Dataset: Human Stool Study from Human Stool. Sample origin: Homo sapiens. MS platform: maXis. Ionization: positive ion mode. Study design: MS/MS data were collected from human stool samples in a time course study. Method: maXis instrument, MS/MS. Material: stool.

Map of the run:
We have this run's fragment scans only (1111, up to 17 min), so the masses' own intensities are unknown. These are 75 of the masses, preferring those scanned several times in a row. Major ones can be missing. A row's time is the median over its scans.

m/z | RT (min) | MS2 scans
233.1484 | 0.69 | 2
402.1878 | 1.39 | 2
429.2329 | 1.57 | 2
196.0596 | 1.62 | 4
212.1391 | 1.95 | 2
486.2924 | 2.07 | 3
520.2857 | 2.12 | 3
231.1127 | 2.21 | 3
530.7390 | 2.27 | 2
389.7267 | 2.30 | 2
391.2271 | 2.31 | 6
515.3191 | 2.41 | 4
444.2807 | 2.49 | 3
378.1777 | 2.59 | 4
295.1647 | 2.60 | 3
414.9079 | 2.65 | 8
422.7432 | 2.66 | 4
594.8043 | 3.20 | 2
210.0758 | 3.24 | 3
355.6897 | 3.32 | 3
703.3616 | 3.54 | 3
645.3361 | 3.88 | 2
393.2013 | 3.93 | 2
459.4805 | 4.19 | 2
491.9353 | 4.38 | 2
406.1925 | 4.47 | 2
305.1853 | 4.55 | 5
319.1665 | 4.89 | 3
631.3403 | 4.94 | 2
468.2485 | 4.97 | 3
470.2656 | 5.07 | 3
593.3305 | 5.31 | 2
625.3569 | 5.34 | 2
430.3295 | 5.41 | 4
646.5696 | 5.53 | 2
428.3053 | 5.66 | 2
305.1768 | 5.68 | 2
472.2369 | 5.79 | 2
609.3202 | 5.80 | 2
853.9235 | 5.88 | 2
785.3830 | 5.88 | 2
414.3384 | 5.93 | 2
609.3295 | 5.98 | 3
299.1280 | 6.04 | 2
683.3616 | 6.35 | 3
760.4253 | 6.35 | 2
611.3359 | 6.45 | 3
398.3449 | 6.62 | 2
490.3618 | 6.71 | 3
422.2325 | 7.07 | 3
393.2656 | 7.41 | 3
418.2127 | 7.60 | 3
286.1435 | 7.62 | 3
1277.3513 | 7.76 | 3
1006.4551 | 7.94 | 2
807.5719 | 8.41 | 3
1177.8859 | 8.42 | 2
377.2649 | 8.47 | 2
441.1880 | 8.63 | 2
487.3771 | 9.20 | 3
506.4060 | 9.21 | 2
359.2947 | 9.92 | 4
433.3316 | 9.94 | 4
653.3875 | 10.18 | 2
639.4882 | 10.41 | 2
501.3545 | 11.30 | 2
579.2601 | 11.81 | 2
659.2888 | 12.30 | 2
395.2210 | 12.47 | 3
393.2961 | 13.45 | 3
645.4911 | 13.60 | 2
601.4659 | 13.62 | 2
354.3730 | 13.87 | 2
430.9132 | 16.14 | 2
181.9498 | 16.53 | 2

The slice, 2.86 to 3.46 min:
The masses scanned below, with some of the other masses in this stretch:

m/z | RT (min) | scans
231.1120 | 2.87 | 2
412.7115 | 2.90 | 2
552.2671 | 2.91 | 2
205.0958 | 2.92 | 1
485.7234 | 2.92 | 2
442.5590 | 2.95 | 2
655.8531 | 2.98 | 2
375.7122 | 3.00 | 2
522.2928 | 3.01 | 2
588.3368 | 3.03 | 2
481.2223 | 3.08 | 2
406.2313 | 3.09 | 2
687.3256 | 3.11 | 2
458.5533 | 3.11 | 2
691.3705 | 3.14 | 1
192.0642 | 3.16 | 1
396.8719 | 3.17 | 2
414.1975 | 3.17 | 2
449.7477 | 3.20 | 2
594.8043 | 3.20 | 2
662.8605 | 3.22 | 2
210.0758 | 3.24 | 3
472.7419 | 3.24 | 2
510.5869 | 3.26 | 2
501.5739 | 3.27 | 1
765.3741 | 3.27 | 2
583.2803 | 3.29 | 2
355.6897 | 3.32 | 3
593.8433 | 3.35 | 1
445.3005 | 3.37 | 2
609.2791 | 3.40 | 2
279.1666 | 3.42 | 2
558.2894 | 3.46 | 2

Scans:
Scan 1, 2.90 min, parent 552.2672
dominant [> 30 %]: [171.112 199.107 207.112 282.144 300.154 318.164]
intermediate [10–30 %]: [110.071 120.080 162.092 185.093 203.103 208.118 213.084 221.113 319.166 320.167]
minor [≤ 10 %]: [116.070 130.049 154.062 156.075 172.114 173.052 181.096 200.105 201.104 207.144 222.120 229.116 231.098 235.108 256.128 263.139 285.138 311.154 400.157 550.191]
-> Ion C25H38N5O9+, likely [M+H]+ of C25H37N5O9; structure open. (p = 0.89). Likely class: Polypeptides.
Peak assignments: 110.071 C5H8N3+ | 116.070 C5H10NO2+ | 130.049 C5H8NO3+ | 156.075 C6H10N3O2+ | 162.092 C10H12NO+ | 171.112 C8H15N2O2+ | 181.096 C9H13N2O2+ | 185.093 C8H13N2O3+ | 199.107 C9H15N2O3+ | 203.103 C8H15N2O4+ | 207.112 C11H15N2O2+ | 207.144 C7H19N4O3+ | 221.113 C8H17N2O5+ | 229.116 C10H17N2O4+ | 231.098 C9H15N2O5+ | 235.108 C12H15N2O3+ | 256.128 C11H18N3O4+ | 263.139 C14H19N2O3+ | 282.144 C13H20N3O4+ | 300.154 C13H22N3O5+ | 400.157 C18H26NO9+
Chance of each structure for C25H37N5O9 [M+H]+: CC(O)C(NC(=O)C(NC(=O)C1CCCN1C(=O)C(Cc1ccccc1)NC(=O)C(N)CO)C(C)O)C(=O)O (in silico) (0.19) | none of these (0.81)

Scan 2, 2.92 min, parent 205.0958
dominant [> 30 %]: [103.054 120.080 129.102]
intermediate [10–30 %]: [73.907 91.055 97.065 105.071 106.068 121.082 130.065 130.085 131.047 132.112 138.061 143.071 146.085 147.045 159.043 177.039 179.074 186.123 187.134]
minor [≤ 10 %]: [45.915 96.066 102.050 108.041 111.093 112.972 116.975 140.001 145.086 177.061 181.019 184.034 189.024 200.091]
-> Best ion formula, uncertain: C11H13N2O2+. (p = 0.84).
Peak assignments: 91.055 C7H7+ | 97.065 C6H9O+ | 103.054 C8H7+ | 105.071 C8H9+ | 130.065 C9H8N+ (loss of C2H5NO2) | 147.045 C9H7O2+ (loss of C2H6N2) | 159.043 C10H7O2+ (loss of CH6N2)

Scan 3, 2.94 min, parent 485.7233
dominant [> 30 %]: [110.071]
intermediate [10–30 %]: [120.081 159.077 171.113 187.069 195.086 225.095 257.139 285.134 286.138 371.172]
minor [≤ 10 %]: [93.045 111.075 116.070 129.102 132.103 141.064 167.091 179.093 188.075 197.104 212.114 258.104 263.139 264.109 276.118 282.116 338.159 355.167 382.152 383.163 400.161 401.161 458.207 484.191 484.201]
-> Low-mass fragments fit 132.103 C6H14NO2+, 116.070 C5H10NO2+.

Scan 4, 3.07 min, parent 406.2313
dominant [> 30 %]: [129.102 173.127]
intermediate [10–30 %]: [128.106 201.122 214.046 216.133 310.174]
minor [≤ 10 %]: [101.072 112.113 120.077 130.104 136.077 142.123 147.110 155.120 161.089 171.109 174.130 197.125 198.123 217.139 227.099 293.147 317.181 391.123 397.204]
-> Low-mass fragments fit 112.113 C7H14N+, 101.072 C4H9N2O+.

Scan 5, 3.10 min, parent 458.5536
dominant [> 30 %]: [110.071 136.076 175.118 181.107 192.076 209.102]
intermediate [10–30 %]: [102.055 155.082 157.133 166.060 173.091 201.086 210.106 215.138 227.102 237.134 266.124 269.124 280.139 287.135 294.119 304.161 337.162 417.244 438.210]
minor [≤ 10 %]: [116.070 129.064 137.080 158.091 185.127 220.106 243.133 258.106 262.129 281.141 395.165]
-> Low-mass fragments fit 116.070 C5H10NO2+, 102.055 C4H8NO2+.

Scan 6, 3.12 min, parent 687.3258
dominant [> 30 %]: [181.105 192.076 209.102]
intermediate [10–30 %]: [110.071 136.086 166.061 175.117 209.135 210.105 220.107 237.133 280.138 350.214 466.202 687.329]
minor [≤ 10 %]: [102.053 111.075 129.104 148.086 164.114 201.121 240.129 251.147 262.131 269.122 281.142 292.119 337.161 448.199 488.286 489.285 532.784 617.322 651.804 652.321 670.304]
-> Low-mass fragments fit 102.053 C4H8NO2+.

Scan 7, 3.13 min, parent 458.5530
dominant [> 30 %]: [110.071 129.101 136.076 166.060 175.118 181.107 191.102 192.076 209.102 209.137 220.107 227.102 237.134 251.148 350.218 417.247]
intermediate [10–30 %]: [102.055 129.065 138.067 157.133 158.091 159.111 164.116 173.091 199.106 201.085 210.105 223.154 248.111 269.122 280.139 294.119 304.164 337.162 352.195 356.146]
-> Low-mass fragments fit 102.055 C4H8NO2+.

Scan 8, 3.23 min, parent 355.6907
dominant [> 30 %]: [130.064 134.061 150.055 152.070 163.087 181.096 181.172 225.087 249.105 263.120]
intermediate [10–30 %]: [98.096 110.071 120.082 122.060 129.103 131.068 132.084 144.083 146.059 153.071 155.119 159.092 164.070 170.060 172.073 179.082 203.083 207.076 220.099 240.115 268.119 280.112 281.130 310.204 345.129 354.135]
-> Low-mass fragments fit 155.119 C8H15N2O+, 98.096 C6H12N+.

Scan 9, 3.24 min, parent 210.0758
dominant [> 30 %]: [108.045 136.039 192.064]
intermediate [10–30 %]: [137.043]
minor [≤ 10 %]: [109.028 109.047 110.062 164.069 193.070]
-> [M+H]+ of C10H11NO4, probably 2-hydroxy-5-(propanoylamino)benzoic acid, CCC(=O)Nc1ccc(O)c(C(=O)O)c1. (p = 0.77). Likely class: Benzene and substituted derivatives.
Peak assignments: 108.045 C6H6NO+ | 109.028 C6H5O2+ | 136.039 C7H6NO2+ (loss of C3H6O2) | 164.069 C9H10NO2+ (loss of CH2O2) | 192.064 C10H10NO3+ (loss of H2O)
Chance of each structure for C10H11NO4 [M+H]+: 2-hydroxy-5-(propanoylamino)benzoic acid, CCC(=O)Nc1ccc(O)c(C(=O)O)c1 (0.77) | none of these (0.23)

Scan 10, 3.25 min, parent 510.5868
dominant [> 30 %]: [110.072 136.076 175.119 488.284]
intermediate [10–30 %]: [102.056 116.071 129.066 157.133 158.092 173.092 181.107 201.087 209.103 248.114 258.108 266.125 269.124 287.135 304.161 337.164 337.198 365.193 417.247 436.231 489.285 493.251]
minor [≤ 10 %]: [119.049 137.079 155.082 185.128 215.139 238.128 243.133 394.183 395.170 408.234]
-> Low-mass fragments fit 116.071 C5H10NO2+, 102.056 C4H8NO2+.

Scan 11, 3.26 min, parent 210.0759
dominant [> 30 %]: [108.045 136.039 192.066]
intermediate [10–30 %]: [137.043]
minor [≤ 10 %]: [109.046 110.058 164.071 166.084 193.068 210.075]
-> [M+H]+ of C10H11NO4, probably 2-hydroxy-5-(propanoylamino)benzoic acid, CCC(=O)Nc1ccc(O)c(C(=O)O)c1. (p = 0.77). Likely class: Benzene and substituted derivatives.
Peak assignments: 108.045 C6H6NO+ | 110.058 C6H8NO+ | 136.039 C7H6NO2+ (loss of C3H6O2) | 164.071 C9H10NO2+ (loss of CH2O2) | 166.084 C9H12NO2+ (loss of CO2) | 192.066 C10H10NO3+ (loss of H2O) | 210.075 C10H12NO4+ (precursor)
Chance of each structure for C10H11NO4 [M+H]+: 2-hydroxy-5-(propanoylamino)benzoic acid, CCC(=O)Nc1ccc(O)c(C(=O)O)c1 (0.77) | none of these (0.23)

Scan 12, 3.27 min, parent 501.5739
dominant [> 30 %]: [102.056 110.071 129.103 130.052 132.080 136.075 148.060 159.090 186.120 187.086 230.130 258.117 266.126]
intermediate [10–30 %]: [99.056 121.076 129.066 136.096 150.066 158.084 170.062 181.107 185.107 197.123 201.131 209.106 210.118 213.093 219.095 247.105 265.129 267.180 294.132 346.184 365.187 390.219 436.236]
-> Low-mass fragments fit 102.056 C4H8NO2+, 99.056 C4H7N2O+.

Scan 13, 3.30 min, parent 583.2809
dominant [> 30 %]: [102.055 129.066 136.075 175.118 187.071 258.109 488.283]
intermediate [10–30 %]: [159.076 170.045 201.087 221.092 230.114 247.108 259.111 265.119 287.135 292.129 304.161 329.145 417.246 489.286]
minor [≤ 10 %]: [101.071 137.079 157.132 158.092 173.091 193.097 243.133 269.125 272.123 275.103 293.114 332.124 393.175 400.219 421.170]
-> Low-mass fragments fit 102.055 C4H8NO2+, 101.071 C4H9N2O+.

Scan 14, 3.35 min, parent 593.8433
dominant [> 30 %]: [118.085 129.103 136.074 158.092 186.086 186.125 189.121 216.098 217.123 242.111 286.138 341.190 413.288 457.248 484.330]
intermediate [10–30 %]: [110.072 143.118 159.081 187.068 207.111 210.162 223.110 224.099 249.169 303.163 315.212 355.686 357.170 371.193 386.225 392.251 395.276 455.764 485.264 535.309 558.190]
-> Low-mass fragments fit 118.085 C5H12NO2+.

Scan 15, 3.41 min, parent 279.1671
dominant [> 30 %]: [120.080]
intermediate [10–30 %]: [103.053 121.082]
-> [M+H]+ of C15H22N2O3; a weak lead is 2-[[(2S)-2-amino-3-phenylpropanoyl]amino]hexanoic acid, CCCCC(NC(=O)C(N)Cc1ccccc1)C(=O)O or something close to it. (p = 0.52). Likely class: Carboxylic acids and derivatives.
Peak assignments: 103.053 C8H7+

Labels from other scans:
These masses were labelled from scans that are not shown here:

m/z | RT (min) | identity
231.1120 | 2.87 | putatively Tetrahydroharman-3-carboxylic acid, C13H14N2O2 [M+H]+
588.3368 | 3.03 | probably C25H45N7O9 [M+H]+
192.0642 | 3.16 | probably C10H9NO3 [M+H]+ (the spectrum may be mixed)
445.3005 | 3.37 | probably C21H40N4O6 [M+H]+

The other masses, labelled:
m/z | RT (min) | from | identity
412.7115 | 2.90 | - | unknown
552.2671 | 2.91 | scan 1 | probably C25H37N5O9 [M+H]+
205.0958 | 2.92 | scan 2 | tentatively C11H13N2O2+
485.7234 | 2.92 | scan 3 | unknown
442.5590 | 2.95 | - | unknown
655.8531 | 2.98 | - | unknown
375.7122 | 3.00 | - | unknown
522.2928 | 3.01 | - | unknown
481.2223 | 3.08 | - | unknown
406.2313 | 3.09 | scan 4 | unknown
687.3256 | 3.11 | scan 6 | unknown
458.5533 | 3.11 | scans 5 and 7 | unknown
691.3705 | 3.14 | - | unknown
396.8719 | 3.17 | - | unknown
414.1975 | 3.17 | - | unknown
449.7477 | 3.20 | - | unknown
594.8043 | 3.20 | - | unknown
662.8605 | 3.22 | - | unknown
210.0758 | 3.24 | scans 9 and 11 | likely 2-hydroxy-5-(propanoylamino)benzoic acid, C10H11NO4 [M+H]+
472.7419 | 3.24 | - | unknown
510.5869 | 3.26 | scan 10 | unknown
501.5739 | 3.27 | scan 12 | unknown
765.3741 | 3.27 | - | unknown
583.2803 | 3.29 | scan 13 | unknown
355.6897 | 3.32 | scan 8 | unknown
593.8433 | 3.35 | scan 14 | unknown
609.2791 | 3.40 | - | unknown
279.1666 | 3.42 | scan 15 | tentatively 2-[[(2S)-2-amino-3-phenylpropanoyl]amino]hexanoic acid or an isomer, C15H22N2O3 [M+H]+
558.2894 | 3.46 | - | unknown